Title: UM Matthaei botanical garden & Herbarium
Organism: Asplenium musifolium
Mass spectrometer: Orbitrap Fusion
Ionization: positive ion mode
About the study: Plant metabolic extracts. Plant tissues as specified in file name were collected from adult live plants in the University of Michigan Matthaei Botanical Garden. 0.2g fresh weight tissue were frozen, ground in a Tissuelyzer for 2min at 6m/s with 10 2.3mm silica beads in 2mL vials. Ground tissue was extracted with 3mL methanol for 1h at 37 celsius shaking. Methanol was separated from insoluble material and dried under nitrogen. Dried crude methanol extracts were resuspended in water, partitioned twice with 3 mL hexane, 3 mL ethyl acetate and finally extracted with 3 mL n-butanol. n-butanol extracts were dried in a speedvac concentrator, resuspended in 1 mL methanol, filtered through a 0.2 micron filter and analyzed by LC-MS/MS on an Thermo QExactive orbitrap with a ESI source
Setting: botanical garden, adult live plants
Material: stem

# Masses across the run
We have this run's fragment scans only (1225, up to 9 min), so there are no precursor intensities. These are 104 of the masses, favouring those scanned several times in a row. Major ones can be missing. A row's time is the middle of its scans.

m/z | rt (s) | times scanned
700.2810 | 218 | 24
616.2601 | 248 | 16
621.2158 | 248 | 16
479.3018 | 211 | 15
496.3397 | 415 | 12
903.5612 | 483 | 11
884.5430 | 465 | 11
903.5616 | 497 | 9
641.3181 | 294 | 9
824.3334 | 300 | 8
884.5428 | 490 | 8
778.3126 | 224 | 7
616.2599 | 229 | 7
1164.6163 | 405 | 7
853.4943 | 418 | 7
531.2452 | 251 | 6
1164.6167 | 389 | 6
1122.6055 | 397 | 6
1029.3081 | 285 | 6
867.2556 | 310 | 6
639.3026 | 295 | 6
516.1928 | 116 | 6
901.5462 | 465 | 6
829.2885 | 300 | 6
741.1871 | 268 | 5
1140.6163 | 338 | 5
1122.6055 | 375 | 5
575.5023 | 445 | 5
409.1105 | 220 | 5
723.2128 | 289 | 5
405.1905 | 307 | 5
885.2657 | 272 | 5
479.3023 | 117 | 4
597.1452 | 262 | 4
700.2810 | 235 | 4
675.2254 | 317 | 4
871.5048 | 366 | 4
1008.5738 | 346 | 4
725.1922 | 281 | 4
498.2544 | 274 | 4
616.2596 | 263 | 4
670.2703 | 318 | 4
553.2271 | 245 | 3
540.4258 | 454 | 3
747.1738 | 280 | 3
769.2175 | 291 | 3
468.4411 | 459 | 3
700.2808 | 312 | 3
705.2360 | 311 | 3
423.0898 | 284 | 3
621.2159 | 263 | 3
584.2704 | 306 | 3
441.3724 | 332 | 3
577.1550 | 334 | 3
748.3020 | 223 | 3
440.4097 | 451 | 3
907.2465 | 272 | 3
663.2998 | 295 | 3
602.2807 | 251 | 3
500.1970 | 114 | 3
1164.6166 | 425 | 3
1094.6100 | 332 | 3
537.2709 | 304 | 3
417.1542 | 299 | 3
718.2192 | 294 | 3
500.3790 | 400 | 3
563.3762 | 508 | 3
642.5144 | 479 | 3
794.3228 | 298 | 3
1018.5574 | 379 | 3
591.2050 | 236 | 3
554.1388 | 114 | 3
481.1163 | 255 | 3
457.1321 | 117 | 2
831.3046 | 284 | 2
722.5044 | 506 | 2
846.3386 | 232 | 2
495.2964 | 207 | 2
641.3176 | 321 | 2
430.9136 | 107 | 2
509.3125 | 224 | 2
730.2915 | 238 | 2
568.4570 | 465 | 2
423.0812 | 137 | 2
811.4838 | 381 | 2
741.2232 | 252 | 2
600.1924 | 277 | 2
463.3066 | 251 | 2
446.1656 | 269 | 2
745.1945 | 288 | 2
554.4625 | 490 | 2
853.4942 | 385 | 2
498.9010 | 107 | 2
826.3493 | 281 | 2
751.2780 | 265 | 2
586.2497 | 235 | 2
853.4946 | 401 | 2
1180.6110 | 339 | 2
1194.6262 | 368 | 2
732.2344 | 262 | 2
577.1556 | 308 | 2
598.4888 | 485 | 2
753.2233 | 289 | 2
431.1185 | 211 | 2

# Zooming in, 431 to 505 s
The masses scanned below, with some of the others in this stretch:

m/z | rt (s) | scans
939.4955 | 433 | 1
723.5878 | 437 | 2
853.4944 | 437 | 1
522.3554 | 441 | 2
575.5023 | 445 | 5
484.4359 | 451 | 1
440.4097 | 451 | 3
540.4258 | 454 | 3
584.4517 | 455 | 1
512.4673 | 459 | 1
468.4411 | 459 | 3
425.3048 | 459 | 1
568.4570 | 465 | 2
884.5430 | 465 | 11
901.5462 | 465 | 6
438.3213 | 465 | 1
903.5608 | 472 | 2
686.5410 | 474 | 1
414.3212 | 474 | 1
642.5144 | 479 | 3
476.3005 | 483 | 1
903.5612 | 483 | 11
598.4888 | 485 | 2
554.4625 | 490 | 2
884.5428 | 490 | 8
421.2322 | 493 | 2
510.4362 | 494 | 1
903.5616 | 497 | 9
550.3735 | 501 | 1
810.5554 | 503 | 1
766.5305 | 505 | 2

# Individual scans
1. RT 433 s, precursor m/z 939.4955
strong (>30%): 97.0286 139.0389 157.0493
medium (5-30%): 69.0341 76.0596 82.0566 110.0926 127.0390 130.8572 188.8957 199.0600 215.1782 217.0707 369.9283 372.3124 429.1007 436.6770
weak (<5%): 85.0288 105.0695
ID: Best ion formula, uncertain: C48H75O18+.
Assigned peaks:
  m/z 429.1007 C18H21O12+
  m/z 217.0707 C9H13O6+
  m/z 199.0600 C9H11O5+
  m/z 157.0493 C7H9O4+
  m/z 139.0389 C7H7O3+
  m/z 127.0390 C6H7O3+
  m/z 105.0695 C8H9+
  m/z 97.0286 C5H5O2+
  m/z 85.0288 C4H5O2+
  m/z 69.0341 C4H5O+

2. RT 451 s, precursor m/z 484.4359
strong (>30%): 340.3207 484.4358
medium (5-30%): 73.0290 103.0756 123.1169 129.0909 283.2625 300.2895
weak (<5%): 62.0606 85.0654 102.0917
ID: Ion formula C29H58NO4+; adduct and structure open. Class: Fatty Acyls.
Assigned peaks:
  m/z 484.4358 C29H58NO4+ (precursor)
  m/z 340.3207 C21H42NO2+ (C8H16O2 lost)
  m/z 300.2895 C18H38NO2+ (C11H20O2 lost)
  m/z 283.2625 C18H35O2+
  m/z 129.0909 C7H13O2+
  m/z 123.1169 C9H15+
  m/z 103.0756 C5H11O2+
  m/z 102.0917 C5H12NO+
  m/z 73.0290 C3H5O2+
  m/z 62.0606 C2H8NO+

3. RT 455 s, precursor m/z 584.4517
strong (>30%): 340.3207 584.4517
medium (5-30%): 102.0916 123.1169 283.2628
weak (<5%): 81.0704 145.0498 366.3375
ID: Likely formula C33H61NO7 ([M+H]+, ion C33H62NO7+). Class: Fatty Acyls.
Possible structures for C33H61NO7 [M+H]+ (probability):
  CCCCCCCCCCCCCCCC(=O)OCCN1C(C)(C)CC(OC(=O)CCC(=O)OCCO)CC1(C)C (in silico) 0.19
  other 0.81
Assigned peaks:
  m/z 584.4517 C33H62NO7+ (precursor)
  m/z 340.3207 C21H42NO2+
  m/z 283.2628 C18H35O2+
  m/z 145.0498 C6H9O4+
  m/z 123.1169 C9H15+
  m/z 102.0916 C5H12NO+

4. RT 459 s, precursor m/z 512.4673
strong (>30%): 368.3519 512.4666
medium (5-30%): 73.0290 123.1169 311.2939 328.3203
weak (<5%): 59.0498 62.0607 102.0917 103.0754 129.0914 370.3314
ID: Ion formula C31H62NO4+; adduct and structure open. Class: Fatty Acyls.
Assigned peaks:
  m/z 512.4666 C31H62NO4+ (precursor)
  m/z 368.3519 C23H46NO2+ (C8H16O2 lost)
  m/z 328.3203 C20H42NO2+ (C11H20O2 lost)
  m/z 311.2939 C20H39O2+
  m/z 129.0914 C7H13O2+
  m/z 123.1169 C9H15+
  m/z 102.0917 C5H12NO+
  m/z 73.0290 C3H5O2+
  m/z 62.0607 C2H8NO+

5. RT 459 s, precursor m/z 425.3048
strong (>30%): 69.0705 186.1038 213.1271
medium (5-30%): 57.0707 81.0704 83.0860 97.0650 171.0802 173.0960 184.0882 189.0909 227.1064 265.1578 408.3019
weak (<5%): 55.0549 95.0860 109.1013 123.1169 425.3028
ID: Ion formula C28H41O3+; adduct and structure open.
Assigned peaks:
  m/z 425.3028 C28H41O3+ (precursor)
  m/z 408.3019 C28H40O2+•
  m/z 265.1578 C19H21O+ (C9H20O2 lost)
  m/z 227.1064 C15H15O2+ (C13H26O lost)
  m/z 213.1271 C15H17O+
  m/z 189.0909 C12H13O2+
  m/z 186.1038 C13H14O+•
  m/z 173.0960 C12H13O+
  m/z 171.0802 C12H11O+
  m/z 97.0650 C6H9O+
  m/z 95.0860 C7H11+
  m/z 83.0860 C6H11+
  m/z 81.0704 C6H9+
  m/z 69.0705 C5H9+
  m/z 57.0707 C4H9+

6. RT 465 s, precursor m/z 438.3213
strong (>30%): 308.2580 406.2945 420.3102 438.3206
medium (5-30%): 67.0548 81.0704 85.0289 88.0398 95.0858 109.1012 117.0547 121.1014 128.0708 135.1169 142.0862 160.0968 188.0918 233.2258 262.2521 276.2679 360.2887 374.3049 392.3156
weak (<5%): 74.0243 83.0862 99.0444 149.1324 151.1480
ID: Likely formula C25H43NO5 ([M+H]+, ion C25H44NO5+).
Assigned peaks:
  m/z 438.3206 C25H44NO5+ (precursor)
  m/z 420.3102 C25H42NO4+ (H2O lost)
  m/z 406.2945 C24H40NO4+ (CH4O lost)
  m/z 392.3156 C24H42NO3+ (CH2O2 lost)
  m/z 374.3049 C24H40NO2+ (CH2O2 + H2O lost)
  m/z 360.2887 C23H38NO2+ (C2H6O3 lost)
  m/z 308.2580 C19H34NO2+ (C6H10O3 lost)
  m/z 276.2679 C19H34N+ (C6H10O5 lost)
  m/z 262.2521 C18H32N+ (C7H12O5 lost)
  m/z 233.2258 C17H29+
  m/z 188.0918 C8H14NO4+
  m/z 160.0968 C7H14NO3+
  m/z 142.0862 C7H12NO2+
  m/z 135.1169 C10H15+
  m/z 128.0708 C6H10NO2+
  m/z 121.1014 C9H13+
  m/z 117.0547 C5H9O3+
  m/z 109.1012 C8H13+
  m/z 95.0858 C7H11+
  m/z 88.0398 C3H6NO2+
  m/z 85.0289 C4H5O2+
  m/z 81.0704 C6H9+
  m/z 67.0548 C5H7+

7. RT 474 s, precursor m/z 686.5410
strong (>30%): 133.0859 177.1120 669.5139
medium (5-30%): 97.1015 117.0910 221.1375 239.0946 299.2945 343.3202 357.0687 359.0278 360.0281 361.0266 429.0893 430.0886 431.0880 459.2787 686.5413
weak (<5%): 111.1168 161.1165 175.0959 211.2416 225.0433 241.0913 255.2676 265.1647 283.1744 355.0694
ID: Likely formula C35H72O11 ([M+NH4]+, ion C35H76NO11+). Class: Organooxygen compounds.
Possible structures for C35H72O11 [M+NH4]+ (probability):
  CCCCCCCCCCCCCCCOCCOCCOCCOCCOCCOCCOCCOCCOCCOCCO 0.52
  other 0.48
Assigned peaks:
  m/z 686.5413 C35H76NO11+ (precursor)
  m/z 669.5139 C35H73O11+ (NH3 lost)
  m/z 459.2787 C20H43O11+
  m/z 343.3202 C21H43O3+
  m/z 299.2945 C19H39O2+
  m/z 221.1375 C10H21O5+
  m/z 177.1120 C8H17O4+
  m/z 161.1165 C8H17O3+
  m/z 133.0859 C6H13O3+
  m/z 117.0910 C6H13O2+
  m/z 111.1168 C8H15+
  m/z 97.1015 C7H13+

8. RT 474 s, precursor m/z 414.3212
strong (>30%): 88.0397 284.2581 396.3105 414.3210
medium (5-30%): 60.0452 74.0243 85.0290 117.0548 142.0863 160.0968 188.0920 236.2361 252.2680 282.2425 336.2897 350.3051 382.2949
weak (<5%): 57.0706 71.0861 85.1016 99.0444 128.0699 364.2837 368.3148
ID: Likely formula C23H43NO5 ([M+H]+, ion C23H44NO5+).
Assigned peaks:
  m/z 414.3210 C23H44NO5+ (precursor)
  m/z 396.3105 C23H42NO4+ (H2O lost)
  m/z 382.2949 C22H40NO4+ (CH4O lost)
  m/z 368.3148 C22H42NO3+ (CH2O2 lost)
  m/z 350.3051 C22H40NO2+ (CH2O2 + H2O lost)
  m/z 336.2897 C21H38NO2+ (C2H6O3 lost)
  m/z 284.2581 C17H34NO2+ (C6H10O3 lost)
  m/z 282.2425 C17H32NO2+ (C6H12O3 lost)
  m/z 252.2680 C17H34N+ (C6H10O5 lost)
  m/z 236.2361 C16H30N+ (C7H14O5 lost)
  m/z 188.0920 C8H14NO4+
  m/z 160.0968 C7H14NO3+
  m/z 142.0863 C7H12NO2+
  m/z 128.0699 C6H10NO2+
  m/z 117.0548 C5H9O3+
  m/z 99.0444 C5H7O2+
  m/z 88.0397 C3H6NO2+
  m/z 85.1016 C6H13+
  m/z 85.0290 C4H5O2+
  m/z 74.0243 C2H4NO2+
  m/z 71.0861 C5H11+
  m/z 60.0452 C2H6NO+
  m/z 57.0706 C4H9+

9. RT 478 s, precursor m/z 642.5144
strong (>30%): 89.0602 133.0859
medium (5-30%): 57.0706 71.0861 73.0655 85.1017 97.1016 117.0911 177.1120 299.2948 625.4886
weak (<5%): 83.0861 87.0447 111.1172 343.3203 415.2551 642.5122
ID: [M+NH4]+ of C33H68O10; a weak lead is CCCCCCCCCCCCCCCOCCOCCOCCOCCOCCOCCOCCOCCOCCO or something close to it. Class: Organooxygen compounds.
Assigned peaks:
  m/z 642.5122 C33H72NO10+ (precursor)
  m/z 625.4886 C33H69O10+ (NH3 lost)
  m/z 343.3203 C21H43O3+
  m/z 299.2948 C19H39O2+
  m/z 177.1120 C8H17O4+
  m/z 133.0859 C6H13O3+
  m/z 117.0911 C6H13O2+
  m/z 97.1016 C7H13+
  m/z 89.0602 C4H9O2+
  m/z 87.0447 C4H7O2+
  m/z 85.1017 C6H13+
  m/z 73.0655 C4H9O+
  m/z 71.0861 C5H11+
  m/z 57.0706 C4H9+

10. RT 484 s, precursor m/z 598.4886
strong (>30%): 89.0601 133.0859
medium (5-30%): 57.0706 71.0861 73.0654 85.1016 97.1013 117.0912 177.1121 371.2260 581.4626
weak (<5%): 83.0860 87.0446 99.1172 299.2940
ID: [M+NH4]+ of C31H64O9; a weak lead is CCCCCCCCCCCCCCCOCCOCCOCCOCCOCCOCCOCCOCCO or something close to it. Class: Organooxygen compounds.
Assigned peaks:
  m/z 581.4626 C31H65O9+ (NH3 lost)
  m/z 371.2260 C16H35O9+
  m/z 299.2940 C19H39O2+
  m/z 117.0912 C6H13O2+
  m/z 97.1013 C7H13+
  m/z 85.1016 C6H13+
  m/z 83.0860 C6H11+
  m/z 73.0654 C4H9O+
  m/z 71.0861 C5H11+
  m/z 57.0706 C4H9+

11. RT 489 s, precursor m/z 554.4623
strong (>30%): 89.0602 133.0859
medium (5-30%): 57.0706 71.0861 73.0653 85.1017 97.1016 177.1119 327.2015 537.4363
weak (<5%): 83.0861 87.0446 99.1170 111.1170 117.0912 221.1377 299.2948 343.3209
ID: [M+NH4]+ of C29H60O8; a weak lead is CCCCCCCCCCCCCCCOCCOCCOCCOCCOCCOCCOCCO or something close to it. Class: Organooxygen compounds.
Assigned peaks:
  m/z 537.4363 C29H61O8+ (NH3 lost)
  m/z 327.2015 C14H31O8+
  m/z 299.2948 C19H39O2+
  m/z 117.0912 C6H13O2+
  m/z 111.1170 C8H15+
  m/z 97.1016 C7H13+
  m/z 85.1017 C6H13+
  m/z 73.0653 C4H9O+
  m/z 71.0861 C5H11+
  m/z 57.0706 C4H9+

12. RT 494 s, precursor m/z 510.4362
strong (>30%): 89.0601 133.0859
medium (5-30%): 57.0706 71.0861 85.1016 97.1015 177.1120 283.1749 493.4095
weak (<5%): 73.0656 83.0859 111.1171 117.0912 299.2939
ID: [M+NH4]+ of C27H56O7; a weak lead is CCCCCCCCCCCCCCCOCCOCCOCCOCCOCCOCCO or something close to it. Class: Organooxygen compounds.
Assigned peaks:
  m/z 493.4095 C27H57O7+ (NH3 lost)
  m/z 283.1749 C12H27O7+
  m/z 97.1015 C7H13+
  m/z 85.1016 C6H13+
  m/z 73.0656 C4H9O+
  m/z 71.0861 C5H11+
  m/z 57.0706 C4H9+

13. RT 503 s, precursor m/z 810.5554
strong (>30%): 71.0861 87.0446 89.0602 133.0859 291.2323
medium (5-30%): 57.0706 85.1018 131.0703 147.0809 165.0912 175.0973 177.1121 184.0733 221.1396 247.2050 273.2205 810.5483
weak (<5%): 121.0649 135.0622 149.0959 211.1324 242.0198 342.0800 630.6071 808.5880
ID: Likely formula C41H76O14 ([M+NH4]+, ion C41H80NO14+). Class: Phenol ethers.
Possible structures for C41H76O14 [M+NH4]+ (probability):
  CCCCCCCCCc1ccc(OCCOCCOCCOCCOCCOCCOCCOCCOCCOCCOCCOCCOCCO)cc1 0.46
  CCCCCCC(C)(C)c1ccc(OCCOCCOCCOCCOCCOCCOCCOCCOCCOCCOCCOCCOCCO)cc1 0.07
  CCC(C)CCC(CC)c1ccc(OCCOCCOCCOCCOCCOCCOCCOCCOCCOCCOCCOCCOCCO)cc1 0.05
  CCCCCC(C)(CC)c1ccc(OCCOCCOCCOCCOCCOCCOCCOCCOCCOCCOCCOCCOCCO)cc1 0.04
  other 0.38
Assigned peaks:
  m/z 810.5483 C41H80NO14+ (precursor)
  m/z 291.2323 C19H31O2+
  m/z 273.2205 C19H29O+
  m/z 247.2050 C17H27O+
  m/z 211.1324 C12H19O3+
  m/z 177.1121 C8H17O4+
  m/z 175.0973 C8H15O4+
  m/z 165.0912 C10H13O2+
  m/z 149.0959 C10H13O+
  m/z 147.0809 C10H11O+
  m/z 133.0859 C6H13O3+
  m/z 131.0703 C6H11O3+
  m/z 89.0602 C4H9O2+
  m/z 87.0446 C4H7O2+
  m/z 85.1018 C6H13+
  m/z 71.0861 C5H11+
  m/z 57.0706 C4H9+

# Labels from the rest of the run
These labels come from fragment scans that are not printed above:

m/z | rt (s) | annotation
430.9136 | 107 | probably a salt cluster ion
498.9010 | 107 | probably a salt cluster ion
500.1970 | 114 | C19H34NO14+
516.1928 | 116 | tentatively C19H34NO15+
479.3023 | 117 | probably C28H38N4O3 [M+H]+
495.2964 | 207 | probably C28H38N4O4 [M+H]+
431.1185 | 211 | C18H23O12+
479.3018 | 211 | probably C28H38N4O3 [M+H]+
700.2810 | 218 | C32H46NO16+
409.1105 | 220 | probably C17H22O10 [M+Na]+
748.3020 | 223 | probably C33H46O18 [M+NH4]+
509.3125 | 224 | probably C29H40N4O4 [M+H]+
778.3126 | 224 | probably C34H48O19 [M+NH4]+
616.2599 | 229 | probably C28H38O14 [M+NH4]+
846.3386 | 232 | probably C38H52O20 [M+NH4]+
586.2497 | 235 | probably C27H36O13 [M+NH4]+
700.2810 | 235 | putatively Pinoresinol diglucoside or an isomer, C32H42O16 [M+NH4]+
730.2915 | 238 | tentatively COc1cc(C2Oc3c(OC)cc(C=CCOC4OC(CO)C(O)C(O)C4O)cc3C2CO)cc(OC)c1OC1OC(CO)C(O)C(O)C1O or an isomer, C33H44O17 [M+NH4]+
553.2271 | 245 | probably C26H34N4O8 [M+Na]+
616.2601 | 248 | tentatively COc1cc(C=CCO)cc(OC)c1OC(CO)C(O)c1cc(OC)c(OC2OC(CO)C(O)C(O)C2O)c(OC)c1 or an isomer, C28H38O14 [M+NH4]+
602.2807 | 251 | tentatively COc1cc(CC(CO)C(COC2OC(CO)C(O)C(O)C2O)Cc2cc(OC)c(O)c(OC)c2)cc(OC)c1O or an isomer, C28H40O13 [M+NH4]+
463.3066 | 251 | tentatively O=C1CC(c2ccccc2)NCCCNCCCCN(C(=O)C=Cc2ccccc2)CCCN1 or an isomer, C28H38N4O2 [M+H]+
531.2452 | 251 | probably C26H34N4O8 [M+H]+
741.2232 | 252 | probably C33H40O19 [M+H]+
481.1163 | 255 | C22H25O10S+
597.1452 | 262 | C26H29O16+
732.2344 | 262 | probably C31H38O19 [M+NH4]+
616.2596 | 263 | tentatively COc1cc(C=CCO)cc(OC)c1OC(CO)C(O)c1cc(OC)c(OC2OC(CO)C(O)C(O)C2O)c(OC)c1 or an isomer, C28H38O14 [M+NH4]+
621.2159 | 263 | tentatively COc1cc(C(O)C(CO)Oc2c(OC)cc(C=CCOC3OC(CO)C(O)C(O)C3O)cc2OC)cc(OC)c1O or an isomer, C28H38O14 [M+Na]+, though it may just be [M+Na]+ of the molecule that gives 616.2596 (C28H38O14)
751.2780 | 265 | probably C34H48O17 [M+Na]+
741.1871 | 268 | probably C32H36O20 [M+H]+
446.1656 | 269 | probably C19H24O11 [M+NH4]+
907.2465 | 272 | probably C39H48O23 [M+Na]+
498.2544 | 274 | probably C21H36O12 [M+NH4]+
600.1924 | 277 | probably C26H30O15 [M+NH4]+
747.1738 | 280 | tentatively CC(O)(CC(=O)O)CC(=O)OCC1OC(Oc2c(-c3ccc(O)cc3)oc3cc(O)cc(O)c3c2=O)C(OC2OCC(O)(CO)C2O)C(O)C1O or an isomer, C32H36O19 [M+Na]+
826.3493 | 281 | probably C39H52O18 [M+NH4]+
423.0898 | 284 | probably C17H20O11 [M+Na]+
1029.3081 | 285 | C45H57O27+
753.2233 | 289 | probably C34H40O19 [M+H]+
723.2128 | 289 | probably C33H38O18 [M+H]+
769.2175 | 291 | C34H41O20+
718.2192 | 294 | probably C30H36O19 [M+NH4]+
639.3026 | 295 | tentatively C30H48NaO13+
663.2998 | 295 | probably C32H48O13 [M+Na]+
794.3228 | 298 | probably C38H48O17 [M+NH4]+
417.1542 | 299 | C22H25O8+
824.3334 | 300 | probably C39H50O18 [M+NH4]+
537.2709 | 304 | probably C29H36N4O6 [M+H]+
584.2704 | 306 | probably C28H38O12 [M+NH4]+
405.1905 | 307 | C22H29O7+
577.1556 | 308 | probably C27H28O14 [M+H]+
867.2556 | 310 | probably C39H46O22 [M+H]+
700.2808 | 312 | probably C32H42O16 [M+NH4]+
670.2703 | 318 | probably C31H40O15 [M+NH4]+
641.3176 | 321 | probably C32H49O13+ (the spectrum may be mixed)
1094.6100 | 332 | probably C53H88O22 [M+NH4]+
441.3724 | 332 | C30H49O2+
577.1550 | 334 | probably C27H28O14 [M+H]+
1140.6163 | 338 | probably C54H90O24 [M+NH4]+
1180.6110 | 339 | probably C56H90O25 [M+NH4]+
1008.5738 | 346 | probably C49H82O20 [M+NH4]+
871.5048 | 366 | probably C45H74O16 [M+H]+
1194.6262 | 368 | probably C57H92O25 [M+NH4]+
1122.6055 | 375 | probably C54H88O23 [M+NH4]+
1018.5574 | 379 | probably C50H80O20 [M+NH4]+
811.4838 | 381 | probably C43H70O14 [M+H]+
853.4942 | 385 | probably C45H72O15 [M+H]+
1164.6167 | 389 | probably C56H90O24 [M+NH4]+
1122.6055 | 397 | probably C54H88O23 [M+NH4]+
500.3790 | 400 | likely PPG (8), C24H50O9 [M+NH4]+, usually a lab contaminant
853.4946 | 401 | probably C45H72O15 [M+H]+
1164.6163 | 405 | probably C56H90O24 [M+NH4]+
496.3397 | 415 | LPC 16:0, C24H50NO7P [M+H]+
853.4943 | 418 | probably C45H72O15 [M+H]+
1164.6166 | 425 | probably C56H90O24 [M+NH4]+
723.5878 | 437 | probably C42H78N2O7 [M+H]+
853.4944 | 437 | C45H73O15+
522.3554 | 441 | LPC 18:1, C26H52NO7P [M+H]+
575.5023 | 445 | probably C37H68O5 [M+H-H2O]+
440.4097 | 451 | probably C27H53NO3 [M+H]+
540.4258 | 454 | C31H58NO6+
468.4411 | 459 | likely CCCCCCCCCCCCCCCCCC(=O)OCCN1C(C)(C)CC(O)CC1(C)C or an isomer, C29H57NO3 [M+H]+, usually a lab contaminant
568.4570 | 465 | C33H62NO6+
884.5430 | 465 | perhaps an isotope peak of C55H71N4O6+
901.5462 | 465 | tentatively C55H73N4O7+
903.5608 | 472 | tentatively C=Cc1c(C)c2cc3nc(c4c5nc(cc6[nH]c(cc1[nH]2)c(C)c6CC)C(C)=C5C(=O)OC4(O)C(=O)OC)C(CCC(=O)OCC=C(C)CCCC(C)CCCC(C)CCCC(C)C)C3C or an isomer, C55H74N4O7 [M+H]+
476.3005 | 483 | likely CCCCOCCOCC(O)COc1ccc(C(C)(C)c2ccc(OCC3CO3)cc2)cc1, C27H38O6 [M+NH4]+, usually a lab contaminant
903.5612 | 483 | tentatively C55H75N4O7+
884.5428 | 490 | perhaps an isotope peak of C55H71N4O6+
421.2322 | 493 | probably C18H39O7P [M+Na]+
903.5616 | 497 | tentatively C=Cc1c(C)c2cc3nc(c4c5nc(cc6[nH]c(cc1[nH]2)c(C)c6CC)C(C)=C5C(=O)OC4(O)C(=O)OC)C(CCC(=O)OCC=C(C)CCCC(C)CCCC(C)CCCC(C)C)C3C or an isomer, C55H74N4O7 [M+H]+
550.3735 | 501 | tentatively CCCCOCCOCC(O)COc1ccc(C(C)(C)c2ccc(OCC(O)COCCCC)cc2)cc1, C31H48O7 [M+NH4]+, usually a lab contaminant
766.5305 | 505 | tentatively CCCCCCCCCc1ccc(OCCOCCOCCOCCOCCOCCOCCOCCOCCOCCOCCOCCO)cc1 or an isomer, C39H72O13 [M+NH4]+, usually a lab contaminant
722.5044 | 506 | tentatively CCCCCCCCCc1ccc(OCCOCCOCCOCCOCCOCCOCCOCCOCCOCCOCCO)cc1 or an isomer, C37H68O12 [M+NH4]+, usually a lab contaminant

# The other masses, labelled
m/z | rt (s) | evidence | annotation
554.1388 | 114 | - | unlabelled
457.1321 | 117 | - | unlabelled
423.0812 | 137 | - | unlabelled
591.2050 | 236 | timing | probably [M+Na]+ of the molecule that gives 586.2497 (C27H36O13)
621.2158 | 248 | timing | probably [M+Na]+ of the molecule that gives 616.2601 (C28H38O14)
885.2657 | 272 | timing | probably [M+H]+ of the molecule that gives 907.2465 (C39H48O23)
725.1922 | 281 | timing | probably [M+H]+ of the molecule that gives 747.1738 (C32H36O19)
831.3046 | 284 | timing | probably [M+Na]+ of the molecule that gives 826.3493 (C39H52O18)
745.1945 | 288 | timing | probably [M+Na]+ of the molecule that gives 723.2128 (C33H38O18)
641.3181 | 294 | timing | probably [M+H]+ of the molecule that gives 663.2998 (C32H48O13)
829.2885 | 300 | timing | probably [M+Na]+ of the molecule that gives 824.3334 (C39H50O18)
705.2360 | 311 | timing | probably [M+Na]+ of the molecule that gives 700.2808 (C32H42O16)
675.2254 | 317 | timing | probably [M+Na]+ of the molecule that gives 670.2703 (C31H40O15)
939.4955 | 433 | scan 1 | tentatively C48H75O18+
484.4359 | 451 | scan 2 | C29H58NO4+
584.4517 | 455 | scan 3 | probably C33H61NO7 [M+H]+
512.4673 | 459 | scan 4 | C31H62NO4+
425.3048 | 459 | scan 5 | C28H41O3+
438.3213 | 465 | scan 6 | probably C25H43NO5 [M+H]+
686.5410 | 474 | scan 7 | probably C35H72O11 [M+NH4]+, in a PEG-type series, so probably a contaminant
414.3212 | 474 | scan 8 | probably C23H43NO5 [M+H]+
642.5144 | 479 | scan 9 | tentatively CCCCCCCCCCCCCCCOCCOCCOCCOCCOCCOCCOCCOCCOCCO or an isomer, C33H68O10 [M+NH4]+, usually a lab contaminant
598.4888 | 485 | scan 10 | tentatively CCCCCCCCCCCCCCCOCCOCCOCCOCCOCCOCCOCCOCCO or an isomer, C31H64O9 [M+NH4]+, usually a lab contaminant
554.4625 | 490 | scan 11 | tentatively CCCCCCCCCCCCCCCOCCOCCOCCOCCOCCOCCOCCO or an isomer, C29H60O8 [M+NH4]+, usually a lab contaminant
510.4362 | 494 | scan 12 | tentatively CCCCCCCCCCCCCCCOCCOCCOCCOCCOCCOCCO or an isomer, C27H56O7 [M+NH4]+, usually a lab contaminant
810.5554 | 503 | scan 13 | probably C41H76O14 [M+NH4]+
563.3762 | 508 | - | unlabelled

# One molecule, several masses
- At 235 s, 2 masses probably come from one molecule, C27H36O13: 586.2497 [M+NH4]+ and 591.2050 [M+Na]+.
- At 248 s, 2 masses probably come from one molecule, tentatively COc1cc(C=CCO)cc(OC)c1OC(CO)C(O)c1cc(OC)c(OC2OC(CO)C(O)C(O)C2O)c(OC)c1 or an isomer (C28H38O14): 616.2601 [M+NH4]+ and 621.2158 [M+Na]+.
- At 272 s, 2 masses probably come from one molecule, C39H48O23: 907.2465 [M+Na]+ and 885.2657 [M+H]+.
- At 280 s, 2 masses probably come from one molecule, tentatively CC(O)(CC(=O)O)CC(=O)OCC1OC(Oc2c(-c3ccc(O)cc3)oc3cc(O)cc(O)c3c2=O)C(OC2OCC(O)(CO)C2O)C(O)C1O or an isomer (C32H36O19): 747.1738 [M+Na]+ and 725.1922 [M+H]+.
- At 281 s, 2 masses probably come from one molecule, C39H52O18: 826.3493 [M+NH4]+ and 831.3046 [M+Na]+.
- At 289 s, 2 masses probably come from one molecule, C33H38O18: 723.2128 [M+H]+ and 745.1945 [M+Na]+.
- At 295 s, 2 masses probably come from one molecule, C32H48O13: 663.2998 [M+Na]+ and 641.3181 [M+H]+.
- At 300 s, 2 masses probably come from one molecule, C39H50O18: 824.3334 [M+NH4]+ and 829.2885 [M+Na]+.
- At 312 s, 2 masses probably come from one molecule, C32H42O16: 700.2808 [M+NH4]+ and 705.2360 [M+Na]+.
- At 318 s, 2 masses probably come from one molecule, C31H40O15: 670.2703 [M+NH4]+ and 675.2254 [M+Na]+.